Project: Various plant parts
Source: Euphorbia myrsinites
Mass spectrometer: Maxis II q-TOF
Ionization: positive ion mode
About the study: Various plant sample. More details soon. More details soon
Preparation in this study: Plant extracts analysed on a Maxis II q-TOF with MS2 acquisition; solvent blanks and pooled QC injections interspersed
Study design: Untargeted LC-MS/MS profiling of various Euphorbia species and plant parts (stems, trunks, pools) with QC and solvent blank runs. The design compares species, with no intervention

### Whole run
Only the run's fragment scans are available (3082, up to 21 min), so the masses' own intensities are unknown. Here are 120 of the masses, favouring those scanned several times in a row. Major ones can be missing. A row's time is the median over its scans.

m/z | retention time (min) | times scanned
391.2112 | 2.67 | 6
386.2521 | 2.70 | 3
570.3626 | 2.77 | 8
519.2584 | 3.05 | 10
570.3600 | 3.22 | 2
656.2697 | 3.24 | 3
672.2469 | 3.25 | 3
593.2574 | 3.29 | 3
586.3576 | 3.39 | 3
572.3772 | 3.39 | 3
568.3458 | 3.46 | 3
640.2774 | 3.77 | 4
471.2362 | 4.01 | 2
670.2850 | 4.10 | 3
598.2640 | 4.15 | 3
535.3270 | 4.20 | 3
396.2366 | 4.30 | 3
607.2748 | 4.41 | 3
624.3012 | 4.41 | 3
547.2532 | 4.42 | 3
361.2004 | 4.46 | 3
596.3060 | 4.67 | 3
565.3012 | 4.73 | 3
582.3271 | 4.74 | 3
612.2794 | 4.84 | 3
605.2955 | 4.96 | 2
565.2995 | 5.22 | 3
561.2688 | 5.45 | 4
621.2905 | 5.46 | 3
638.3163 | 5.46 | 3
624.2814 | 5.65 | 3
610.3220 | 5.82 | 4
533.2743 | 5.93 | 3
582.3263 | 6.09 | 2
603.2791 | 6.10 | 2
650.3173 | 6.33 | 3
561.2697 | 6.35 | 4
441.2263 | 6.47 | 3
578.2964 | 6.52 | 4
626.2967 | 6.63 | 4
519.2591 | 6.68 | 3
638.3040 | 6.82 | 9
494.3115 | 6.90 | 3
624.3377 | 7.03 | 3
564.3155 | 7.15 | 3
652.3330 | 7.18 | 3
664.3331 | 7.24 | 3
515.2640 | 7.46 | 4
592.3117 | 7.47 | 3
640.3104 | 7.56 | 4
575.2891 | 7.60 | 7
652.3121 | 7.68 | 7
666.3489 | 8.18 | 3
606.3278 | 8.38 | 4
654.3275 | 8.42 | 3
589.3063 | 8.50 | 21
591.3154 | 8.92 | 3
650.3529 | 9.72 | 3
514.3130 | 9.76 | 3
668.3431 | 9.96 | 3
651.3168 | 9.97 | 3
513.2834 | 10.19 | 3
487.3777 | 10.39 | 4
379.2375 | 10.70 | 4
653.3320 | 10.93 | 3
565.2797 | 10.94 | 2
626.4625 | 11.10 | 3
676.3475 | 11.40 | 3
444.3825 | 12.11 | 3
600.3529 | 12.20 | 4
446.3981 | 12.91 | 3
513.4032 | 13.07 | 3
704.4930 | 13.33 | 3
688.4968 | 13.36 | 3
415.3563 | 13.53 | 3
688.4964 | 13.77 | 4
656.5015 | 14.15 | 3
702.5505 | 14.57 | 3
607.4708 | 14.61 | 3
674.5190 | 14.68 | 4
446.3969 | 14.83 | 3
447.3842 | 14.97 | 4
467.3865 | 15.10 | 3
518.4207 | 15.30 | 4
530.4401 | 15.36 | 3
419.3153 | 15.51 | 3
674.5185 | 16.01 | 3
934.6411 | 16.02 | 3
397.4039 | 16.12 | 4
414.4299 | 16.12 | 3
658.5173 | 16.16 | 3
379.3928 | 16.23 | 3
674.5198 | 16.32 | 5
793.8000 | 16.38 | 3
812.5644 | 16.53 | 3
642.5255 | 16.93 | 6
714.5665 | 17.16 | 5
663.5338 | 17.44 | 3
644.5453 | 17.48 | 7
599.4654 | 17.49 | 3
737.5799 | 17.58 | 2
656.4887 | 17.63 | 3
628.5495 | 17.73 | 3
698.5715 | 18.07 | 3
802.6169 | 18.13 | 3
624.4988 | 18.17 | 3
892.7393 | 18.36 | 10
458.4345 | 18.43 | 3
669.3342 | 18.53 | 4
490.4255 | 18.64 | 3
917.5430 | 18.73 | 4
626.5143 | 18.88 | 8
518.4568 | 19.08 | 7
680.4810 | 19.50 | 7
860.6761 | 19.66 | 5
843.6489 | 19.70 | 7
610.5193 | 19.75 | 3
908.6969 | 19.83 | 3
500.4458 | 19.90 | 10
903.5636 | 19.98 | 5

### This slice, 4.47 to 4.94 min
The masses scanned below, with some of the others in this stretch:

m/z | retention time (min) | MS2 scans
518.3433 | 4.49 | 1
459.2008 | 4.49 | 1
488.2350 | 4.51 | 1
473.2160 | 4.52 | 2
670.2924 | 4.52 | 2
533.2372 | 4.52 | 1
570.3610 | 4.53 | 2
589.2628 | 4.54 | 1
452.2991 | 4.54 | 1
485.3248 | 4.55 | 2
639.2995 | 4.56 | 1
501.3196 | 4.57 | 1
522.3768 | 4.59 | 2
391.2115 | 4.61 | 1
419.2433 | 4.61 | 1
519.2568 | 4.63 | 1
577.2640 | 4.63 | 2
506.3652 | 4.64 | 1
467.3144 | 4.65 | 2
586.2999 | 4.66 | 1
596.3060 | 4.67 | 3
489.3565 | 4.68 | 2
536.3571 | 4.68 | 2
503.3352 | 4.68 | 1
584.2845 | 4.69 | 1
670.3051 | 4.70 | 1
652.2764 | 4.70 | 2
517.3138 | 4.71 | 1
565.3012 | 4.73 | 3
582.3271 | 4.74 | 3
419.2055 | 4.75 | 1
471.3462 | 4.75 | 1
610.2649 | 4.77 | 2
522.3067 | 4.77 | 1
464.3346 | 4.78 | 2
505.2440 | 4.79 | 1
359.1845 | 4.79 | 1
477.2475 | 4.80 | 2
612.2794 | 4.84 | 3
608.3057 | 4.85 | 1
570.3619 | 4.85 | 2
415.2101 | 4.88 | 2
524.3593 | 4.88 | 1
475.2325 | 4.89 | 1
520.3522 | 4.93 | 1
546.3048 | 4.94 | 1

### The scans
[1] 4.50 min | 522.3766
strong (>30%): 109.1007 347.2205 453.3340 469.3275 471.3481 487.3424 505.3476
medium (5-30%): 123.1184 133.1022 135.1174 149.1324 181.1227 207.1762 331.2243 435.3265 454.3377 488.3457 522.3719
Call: Likely formula C30H48O6 ([M+NH4]+, ion C30H52NO6+).

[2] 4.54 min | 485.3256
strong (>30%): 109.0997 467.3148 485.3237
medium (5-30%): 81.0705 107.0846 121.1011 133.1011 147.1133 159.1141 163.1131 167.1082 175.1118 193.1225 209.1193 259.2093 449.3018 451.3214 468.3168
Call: Ion formula C30H45O5+; adduct and structure open. Estimated probability 0.97.
Fragment ions: 107.0846 C8H11+ | 109.0997 C8H13+ | 175.1118 C12H15O+ | 193.1225 C12H17O2+ | 449.3018 C30H41O3+ | 467.3148 C30H43O4+ | 485.3237 C30H45O5+ precursor

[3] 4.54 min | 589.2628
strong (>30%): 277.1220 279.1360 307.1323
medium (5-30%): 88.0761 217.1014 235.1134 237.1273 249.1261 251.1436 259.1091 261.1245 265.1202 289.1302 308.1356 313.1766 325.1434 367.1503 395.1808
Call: Ion formula C31H41O11+; adduct and structure open. Estimated probability 0.94.
Fragment ions: 217.1014 C17H13+ | 237.1273 C17H17O+ | 249.1261 C18H17O+ | 259.1091 C19H15O+ | 265.1202 C18H17O2+ | 277.1220 C19H17O2+ | 279.1360 C19H19O2+ | 307.1323 C20H19O3+ | 313.1766 C20H25O3+ | 325.1434 C20H21O4+ | 367.1503 C22H23O5+

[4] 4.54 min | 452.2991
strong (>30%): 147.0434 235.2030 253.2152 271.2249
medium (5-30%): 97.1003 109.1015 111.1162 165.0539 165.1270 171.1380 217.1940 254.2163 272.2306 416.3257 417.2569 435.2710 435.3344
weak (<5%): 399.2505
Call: Likely formula C25H38O6 ([M+NH4]+, ion C25H42NO6+). Estimated probability 0.97.
Fragment ions: 97.1003 C7H13+ | 109.1015 C8H13+ | 111.1162 C8H15+ | 147.0434 C9H7O2+ | 165.0539 C9H9O3+ | 165.1270 C11H17O+ | 171.1380 C10H19O2+ | 217.1940 C16H25+ | 253.2152 C16H29O2+ | 271.2249 C16H31O3+ | 399.2505 C25H35O4+ | 435.2710 C25H39O6+

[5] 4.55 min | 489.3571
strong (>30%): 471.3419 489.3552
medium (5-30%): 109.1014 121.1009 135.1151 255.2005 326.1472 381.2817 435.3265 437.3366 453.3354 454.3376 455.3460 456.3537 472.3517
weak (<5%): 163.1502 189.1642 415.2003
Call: Ion formula C30H49O5+; adduct and structure open.

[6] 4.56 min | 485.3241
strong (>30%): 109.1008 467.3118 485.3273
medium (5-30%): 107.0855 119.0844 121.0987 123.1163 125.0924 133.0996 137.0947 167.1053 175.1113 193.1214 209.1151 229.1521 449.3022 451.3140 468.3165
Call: Ion formula probably C30H45O5+. Estimated probability 0.85.
Fragment ions: 107.0855 C8H11+ | 109.1008 C8H13+ | 119.0844 C9H11+ | 123.1163 C9H15+ | 137.0947 C9H13O+ | 167.1053 C10H15O2+ | 175.1113 C12H15O+ | 193.1214 C12H17O2+ | 209.1151 C12H17O3+ | 449.3022 C30H41O3+ | 467.3118 C30H43O4+ | 485.3273 C30H45O5+ precursor

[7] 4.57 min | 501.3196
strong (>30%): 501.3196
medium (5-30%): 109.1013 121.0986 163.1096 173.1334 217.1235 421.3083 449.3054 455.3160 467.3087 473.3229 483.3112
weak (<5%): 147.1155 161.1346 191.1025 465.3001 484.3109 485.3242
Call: Ion formula probably C30H45O6+.

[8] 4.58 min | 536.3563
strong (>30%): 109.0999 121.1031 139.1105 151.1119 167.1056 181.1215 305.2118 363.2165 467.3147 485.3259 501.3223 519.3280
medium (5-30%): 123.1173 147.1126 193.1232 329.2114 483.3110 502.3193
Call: Likely formula C30H46O7 ([M+NH4]+, ion C30H50NO7+).

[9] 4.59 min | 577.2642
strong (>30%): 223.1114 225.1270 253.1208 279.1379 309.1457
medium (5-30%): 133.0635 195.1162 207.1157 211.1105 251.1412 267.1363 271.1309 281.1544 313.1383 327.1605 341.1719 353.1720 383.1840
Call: Ion formula probably C30H41O11+. Estimated probability 0.84.
Fragment ions: 133.0635 C9H9O+ | 195.1162 C15H15+ | 207.1157 C16H15+ | 211.1105 C15H15O+ | 223.1114 C16H15O+ | 225.1270 C16H17O+ | 251.1412 C18H19O+ | 253.1208 C17H17O2+ | 267.1363 C18H19O2+ | 271.1309 C17H19O3+ | 279.1379 C19H19O2+ | 309.1457 C20H21O3+ | 341.1719 C21H25O4+ | 353.1720 C22H25O4+ | 383.1840 C23H27O5+

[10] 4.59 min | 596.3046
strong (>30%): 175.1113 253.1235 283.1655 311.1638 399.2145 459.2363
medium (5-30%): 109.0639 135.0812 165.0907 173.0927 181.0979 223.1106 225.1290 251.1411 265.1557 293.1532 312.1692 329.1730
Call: Likely formula C30H42O11 ([M+NH4]+, ion C30H46NO11+). Estimated probability 0.95.
Fragment ions: 109.0639 C7H9O+ | 165.0907 C10H13O2+ | 175.1113 C12H15O+ | 223.1106 C16H15O+ | 251.1411 C18H19O+ | 293.1532 C20H21O2+ | 311.1638 C20H23O3+ | 329.1730 C20H25O4+ | 399.2145 C24H31O5+ | 459.2363 C26H35O7+

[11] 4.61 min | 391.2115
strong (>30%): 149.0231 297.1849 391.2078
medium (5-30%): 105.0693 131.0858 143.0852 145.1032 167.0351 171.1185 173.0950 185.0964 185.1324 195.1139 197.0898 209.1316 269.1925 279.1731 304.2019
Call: Ion formula probably C22H31O6+. Estimated probability 0.78.
Fragment ions: 105.0693 C8H9+ | 131.0858 C10H11+ | 143.0852 C11H11+ | 149.0231 C8H5O3+ | 173.0950 C12H13O+ | 185.1324 C14H17+ | 209.1316 C16H17+ | 279.1731 C20H23O+ | 297.1849 C20H25O2+ | 304.2019 C19H28O3+• | 391.2078 C22H31O6+ precursor

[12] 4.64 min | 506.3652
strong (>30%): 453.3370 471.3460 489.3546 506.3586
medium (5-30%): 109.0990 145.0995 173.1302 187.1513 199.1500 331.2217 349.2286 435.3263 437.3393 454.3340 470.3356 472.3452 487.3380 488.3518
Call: Mass differences fit H2O to 488.3518. Formula: undetermined. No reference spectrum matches.

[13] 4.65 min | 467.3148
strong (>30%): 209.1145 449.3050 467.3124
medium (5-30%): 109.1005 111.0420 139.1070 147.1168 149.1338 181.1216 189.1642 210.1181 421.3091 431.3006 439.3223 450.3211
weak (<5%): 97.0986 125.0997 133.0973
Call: Ion formula probably C30H43O4+.

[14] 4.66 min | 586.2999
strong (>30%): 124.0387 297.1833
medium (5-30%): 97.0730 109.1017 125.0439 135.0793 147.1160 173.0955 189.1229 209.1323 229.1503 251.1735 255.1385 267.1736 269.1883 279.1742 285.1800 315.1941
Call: Ion formula probably C32H44NO9+. Estimated probability 0.54.
Fragment ions: 124.0387 C6H6NO2+ | 135.0793 C9H11O+ | 147.1160 C11H15+ | 173.0955 C12H13O+ | 209.1323 C16H17+ | 267.1736 C19H23O+ | 269.1883 C19H25O+ | 279.1742 C20H23O+ | 297.1833 C20H25O2+ | 315.1941 C20H27O3+

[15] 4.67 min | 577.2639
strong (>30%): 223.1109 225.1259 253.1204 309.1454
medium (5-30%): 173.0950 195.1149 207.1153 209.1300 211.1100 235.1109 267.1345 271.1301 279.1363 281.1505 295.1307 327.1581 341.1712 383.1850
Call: Ion formula probably C30H41O11+. Estimated probability 0.84.
Fragment ions: 173.0950 C12H13O+ | 195.1149 C15H15+ | 207.1153 C16H15+ | 211.1100 C15H15O+ | 223.1109 C16H15O+ | 225.1259 C16H17O+ | 235.1109 C17H15O+ | 253.1204 C17H17O2+ | 271.1301 C17H19O3+ | 279.1363 C19H19O2+ | 295.1307 C19H19O3+ | 309.1454 C20H21O3+ | 327.1581 C20H23O4+ | 341.1712 C21H25O4+ | 383.1850 C23H27O5+

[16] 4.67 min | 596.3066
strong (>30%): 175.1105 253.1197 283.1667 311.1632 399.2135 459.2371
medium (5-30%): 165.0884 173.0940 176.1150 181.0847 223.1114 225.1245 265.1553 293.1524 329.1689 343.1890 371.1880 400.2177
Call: Likely formula C30H42O11 ([M+NH4]+, ion C30H46NO11+). Estimated probability 0.95.
Fragment ions: 175.1105 C12H15O+ | 181.0847 C10H13O3+ | 223.1114 C16H15O+ | 253.1197 C17H17O2+ | 283.1667 C19H23O2+ | 293.1524 C20H21O2+ | 311.1632 C20H23O3+ | 343.1890 C21H27O4+ | 371.1880 C15H31O10+ | 399.2135 C24H31O5+ | 459.2371 C26H35O7+

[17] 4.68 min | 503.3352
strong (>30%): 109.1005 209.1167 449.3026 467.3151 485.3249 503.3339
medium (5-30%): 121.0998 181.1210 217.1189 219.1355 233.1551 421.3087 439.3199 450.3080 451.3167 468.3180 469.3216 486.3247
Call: Ion formula C30H47O6+; adduct and structure open. Estimated probability 0.97.
Fragment ions: 109.1005 C8H13+ | 181.1210 C11H17O2+ | 209.1167 C12H17O3+ | 421.3087 C29H41O2+ | 439.3199 C29H43O3+ | 449.3026 C30H41O3+ | 467.3151 C30H43O4+ | 485.3249 C30H45O5+ | 503.3339 C30H47O6+ precursor

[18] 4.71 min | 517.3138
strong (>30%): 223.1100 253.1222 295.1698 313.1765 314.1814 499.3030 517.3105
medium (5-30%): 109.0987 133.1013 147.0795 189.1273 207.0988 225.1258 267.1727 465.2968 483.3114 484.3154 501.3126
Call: Ion formula C30H45O7+; adduct and structure open. Estimated probability 0.96.
Fragment ions: 147.0795 C10H11O+ | 189.1273 C13H17O+ | 223.1100 C16H15O+ | 225.1258 C16H17O+ | 253.1222 C17H17O2+ | 267.1727 C19H23O+ | 313.1765 C20H25O3+ | 499.3030 C30H43O6+ | 517.3105 C30H45O7+ precursor

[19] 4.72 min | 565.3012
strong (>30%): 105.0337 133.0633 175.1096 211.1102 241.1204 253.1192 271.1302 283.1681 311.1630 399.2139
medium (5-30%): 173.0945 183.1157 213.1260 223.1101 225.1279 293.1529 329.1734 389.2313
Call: Likely formula C30H44O10 ([M+H]+, ion C30H45O10+). Estimated probability 0.79.
Fragment ions: 105.0337 C7H5O+ | 133.0633 C9H9O+ | 173.0945 C12H13O+ | 183.1157 C14H15+ | 211.1102 C15H15O+ | 213.1260 C15H17O+ | 223.1101 C16H15O+ | 241.1204 C16H17O2+ | 271.1302 C17H19O3+ | 283.1681 C19H23O2+ | 293.1529 C20H21O2+ | 311.1630 C20H23O3+ | 329.1734 C20H25O4+ | 389.2313 C23H33O5+ | 399.2139 C24H31O5+

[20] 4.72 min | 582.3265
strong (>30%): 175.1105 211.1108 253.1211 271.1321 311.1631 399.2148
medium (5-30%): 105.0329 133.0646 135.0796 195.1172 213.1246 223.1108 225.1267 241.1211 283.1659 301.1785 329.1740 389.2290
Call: Elutes with scan 19, and together they fit one molecule, C30H44O10, as [M+H]+ there and [M+NH4]+ here. So this ion is probably C30H48NO10+.
Fragment ions: 105.0329 C7H5O+ | 133.0646 C9H9O+ | 135.0796 C9H11O+ | 175.1105 C12H15O+ | 211.1108 C15H15O+ | 223.1108 C16H15O+ | 225.1267 C16H17O+ | 241.1211 C16H17O2+ | 253.1211 C17H17O2+ | 271.1321 C17H19O3+ | 301.1785 C19H25O3+ | 311.1631 C20H23O3+ | 329.1740 C20H25O4+ | 389.2290 C23H33O5+

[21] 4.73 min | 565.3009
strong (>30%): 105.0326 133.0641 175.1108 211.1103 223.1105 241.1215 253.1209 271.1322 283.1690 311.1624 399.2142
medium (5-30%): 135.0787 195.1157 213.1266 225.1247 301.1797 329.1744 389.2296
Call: Likely formula C30H44O10 ([M+H]+, ion C30H45O10+). Estimated probability 0.79.
Fragment ions: 105.0326 C7H5O+ | 133.0641 C9H9O+ | 175.1108 C12H15O+ | 195.1157 C15H15+ | 211.1103 C15H15O+ | 213.1266 C15H17O+ | 223.1105 C16H15O+ | 241.1215 C16H17O2+ | 253.1209 C17H17O2+ | 271.1322 C17H19O3+ | 283.1690 C19H23O2+ | 301.1797 C19H25O3+ | 311.1624 C20H23O3+ | 329.1744 C20H25O4+ | 389.2296 C23H33O5+ | 399.2142 C24H31O5+

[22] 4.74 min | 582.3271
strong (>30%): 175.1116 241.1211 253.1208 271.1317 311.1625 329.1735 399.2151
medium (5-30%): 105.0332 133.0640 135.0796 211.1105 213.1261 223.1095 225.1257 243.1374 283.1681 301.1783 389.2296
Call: Comes out with scan 19, and the two masses fit one molecule, C30H44O10, as [M+H]+ there and [M+NH4]+ here. So this ion is probably C30H48NO10+.
Fragment ions: 105.0332 C7H5O+ | 133.0640 C9H9O+ | 135.0796 C9H11O+ | 175.1116 C12H15O+ | 211.1105 C15H15O+ | 213.1261 C15H17O+ | 223.1095 C16H15O+ | 225.1257 C16H17O+ | 241.1211 C16H17O2+ | 243.1374 C16H19O2+ | 253.1208 C17H17O2+ | 271.1317 C17H19O3+ | 283.1681 C19H23O2+ | 301.1783 C19H25O3+ | 311.1625 C20H23O3+ | 329.1735 C20H25O4+ | 389.2296 C23H33O5+

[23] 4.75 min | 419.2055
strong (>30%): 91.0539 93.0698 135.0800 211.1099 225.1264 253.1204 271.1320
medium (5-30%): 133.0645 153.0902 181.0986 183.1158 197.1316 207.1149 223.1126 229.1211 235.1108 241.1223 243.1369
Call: Tentative formulas, best first: C23H31O7+, score 0.71. Top candidate: [M+H]+ of C23H30O7. Under C23H31O7+: peaks explained: 271.1320 C17H19O3+, 253.1204 C17H17O2+, 243.1369 C16H19O2+, 241.1223 C16H17O2+, 229.1211 C15H17O2+, 225.1264 C16H17O+, 211.1099 C15H15O+, 207.1149 C16H15+, 197.1316 C15H17+, 183.1158 C14H15+, 153.0902 C9H13O2+, 135.0800 C9H11O+, 133.0645 C9H9O+, 93.0698 C7H9+, 91.0539 C7H7+. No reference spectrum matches.

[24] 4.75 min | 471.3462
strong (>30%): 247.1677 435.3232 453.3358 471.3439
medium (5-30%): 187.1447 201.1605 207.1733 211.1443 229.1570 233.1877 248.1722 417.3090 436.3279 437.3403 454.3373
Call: Ion formula C30H47O4+; adduct and structure open. Estimated probability 1.00.
Fragment ions: 207.1733 C14H23O+ | 229.1570 C16H21O+ | 233.1877 C16H25O+ | 247.1677 C16H23O2+ | 435.3232 C30H43O2+ | 453.3358 C30H45O3+ | 471.3439 C30H47O4+ precursor

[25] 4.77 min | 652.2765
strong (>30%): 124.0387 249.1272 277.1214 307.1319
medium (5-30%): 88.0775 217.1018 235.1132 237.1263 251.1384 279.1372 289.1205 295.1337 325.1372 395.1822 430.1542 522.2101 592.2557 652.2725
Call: Mass differences fit C2H4O2 to 592.2557. Formula: undetermined. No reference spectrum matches.

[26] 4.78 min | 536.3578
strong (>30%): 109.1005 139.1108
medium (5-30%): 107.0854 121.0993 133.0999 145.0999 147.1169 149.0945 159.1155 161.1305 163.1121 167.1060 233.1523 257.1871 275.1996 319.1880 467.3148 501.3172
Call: Likely formula C30H46O7 ([M+NH4]+, ion C30H50NO7+). Estimated probability 0.98.
Fragment ions: 107.0854 C8H11+ | 109.1005 C8H13+ | 139.1108 C9H15O+ | 145.0999 C11H13+ | 147.1169 C11H15+ | 149.0945 C10H13O+ | 159.1155 C12H15+ | 167.1060 C10H15O2+ | 233.1523 C15H21O2+ | 275.1996 C18H27O2+ | 319.1880 C19H27O4+ | 501.3172 C30H45O6+

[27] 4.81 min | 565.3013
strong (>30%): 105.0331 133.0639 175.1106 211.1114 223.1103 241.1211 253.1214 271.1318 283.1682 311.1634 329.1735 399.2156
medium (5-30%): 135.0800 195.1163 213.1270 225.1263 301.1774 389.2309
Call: Likely formula C30H44O10 ([M+H]+, ion C30H45O10+). Estimated probability 0.79.
Fragment ions: 105.0331 C7H5O+ | 133.0639 C9H9O+ | 135.0800 C9H11O+ | 175.1106 C12H15O+ | 195.1163 C15H15+ | 211.1114 C15H15O+ | 213.1270 C15H17O+ | 223.1103 C16H15O+ | 225.1263 C16H17O+ | 241.1211 C16H17O2+ | 253.1214 C17H17O2+ | 271.1318 C17H19O3+ | 283.1682 C19H23O2+ | 301.1774 C19H25O3+ | 311.1634 C20H23O3+ | 329.1735 C20H25O4+ | 389.2309 C23H33O5+ | 399.2156 C24H31O5+

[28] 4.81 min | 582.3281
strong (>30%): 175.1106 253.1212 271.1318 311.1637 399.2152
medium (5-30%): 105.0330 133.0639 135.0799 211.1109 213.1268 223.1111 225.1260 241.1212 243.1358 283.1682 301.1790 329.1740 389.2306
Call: Appears at about the same time as scan 19, and together they fit one molecule, C30H44O10, as [M+H]+ there and [M+NH4]+ here. The ion is then C30H48NO10+.
Fragment ions: 105.0330 C7H5O+ | 133.0639 C9H9O+ | 135.0799 C9H11O+ | 175.1106 C12H15O+ | 211.1109 C15H15O+ | 213.1268 C15H17O+ | 223.1111 C16H15O+ | 225.1260 C16H17O+ | 241.1212 C16H17O2+ | 243.1358 C16H19O2+ | 253.1212 C17H17O2+ | 271.1318 C17H19O3+ | 283.1682 C19H23O2+ | 301.1790 C19H25O3+ | 311.1637 C20H23O3+ | 329.1740 C20H25O4+ | 389.2306 C23H33O5+

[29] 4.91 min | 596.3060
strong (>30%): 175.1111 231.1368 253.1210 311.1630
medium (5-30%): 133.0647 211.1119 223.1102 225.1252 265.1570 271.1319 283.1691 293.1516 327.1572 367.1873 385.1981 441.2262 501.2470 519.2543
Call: Ion formula probably C30H46NO11+. Estimated probability 0.51.
Fragment ions: 133.0647 C9H9O+ | 175.1111 C12H15O+ | 211.1119 C15H15O+ | 223.1102 C16H15O+ | 225.1252 C16H17O+ | 231.1368 C15H19O2+ | 253.1210 C17H17O2+ | 265.1570 C19H21O+ | 271.1319 C17H19O3+ | 283.1691 C19H23O2+ | 293.1516 C20H21O2+ | 311.1630 C20H23O3+ | 327.1572 C20H23O4+ | 385.1981 C23H29O5+ | 501.2470 C28H37O8+ | 519.2543 C28H39O9+

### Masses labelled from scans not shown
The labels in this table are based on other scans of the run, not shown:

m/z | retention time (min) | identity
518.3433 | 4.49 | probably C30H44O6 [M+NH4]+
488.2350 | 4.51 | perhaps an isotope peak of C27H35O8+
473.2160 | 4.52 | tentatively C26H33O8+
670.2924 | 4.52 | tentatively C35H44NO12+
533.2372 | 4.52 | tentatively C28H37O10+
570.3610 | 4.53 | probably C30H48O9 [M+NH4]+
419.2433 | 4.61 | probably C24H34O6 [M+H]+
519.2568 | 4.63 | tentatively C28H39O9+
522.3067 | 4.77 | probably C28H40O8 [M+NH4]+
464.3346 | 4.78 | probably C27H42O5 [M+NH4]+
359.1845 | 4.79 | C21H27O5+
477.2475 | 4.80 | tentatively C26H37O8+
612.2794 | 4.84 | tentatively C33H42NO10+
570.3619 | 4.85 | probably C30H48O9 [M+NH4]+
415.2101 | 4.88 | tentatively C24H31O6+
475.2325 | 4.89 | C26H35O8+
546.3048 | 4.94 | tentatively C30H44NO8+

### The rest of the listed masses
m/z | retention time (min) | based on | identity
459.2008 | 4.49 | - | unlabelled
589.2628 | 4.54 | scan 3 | C31H41O11+
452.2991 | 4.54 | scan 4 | probably C25H38O6 [M+NH4]+
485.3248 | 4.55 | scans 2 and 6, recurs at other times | C30H45O5+ (perhaps background, or a peak's tail)
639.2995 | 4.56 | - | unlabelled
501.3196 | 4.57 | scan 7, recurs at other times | tentatively C30H45O6+ (perhaps background, or a peak's tail)
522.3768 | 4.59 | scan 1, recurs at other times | probably C30H48O6 [M+NH4]+ (perhaps background, or a peak's tail)
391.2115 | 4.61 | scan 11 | tentatively C22H31O6+
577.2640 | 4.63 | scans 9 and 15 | tentatively C30H41O11+
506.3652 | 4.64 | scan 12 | unlabelled
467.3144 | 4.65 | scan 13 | tentatively C30H43O4+
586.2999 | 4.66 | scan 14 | tentatively C32H44NO9+
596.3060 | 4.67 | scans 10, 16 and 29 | probably C30H42O11 [M+NH4]+
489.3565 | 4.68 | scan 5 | probably C30H49O5+
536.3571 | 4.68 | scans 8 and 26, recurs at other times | probably C30H46O7 [M+NH4]+ (perhaps background, or a peak's tail)
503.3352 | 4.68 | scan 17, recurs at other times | C30H47O6+ (perhaps background, or a peak's tail)
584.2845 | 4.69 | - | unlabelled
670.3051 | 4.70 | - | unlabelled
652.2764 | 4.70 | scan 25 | unlabelled
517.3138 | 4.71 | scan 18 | C30H45O7+
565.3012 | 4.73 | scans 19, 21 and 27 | probably C30H44O10 [M+H]+
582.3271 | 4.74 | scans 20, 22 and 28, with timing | probably [M+NH4]+ of the molecule that gives 565.3012 (C30H44O10)
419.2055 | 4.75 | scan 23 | unlabelled
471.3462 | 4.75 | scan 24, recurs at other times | C30H47O4+ (perhaps background, or a peak's tail)
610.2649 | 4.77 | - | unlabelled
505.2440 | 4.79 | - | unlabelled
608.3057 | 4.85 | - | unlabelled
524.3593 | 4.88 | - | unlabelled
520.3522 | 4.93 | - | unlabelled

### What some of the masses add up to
- At 4.73 min, 2 masses probably come from one molecule, C30H44O10: 565.3012 [M+H]+ and 582.3271 [M+NH4]+.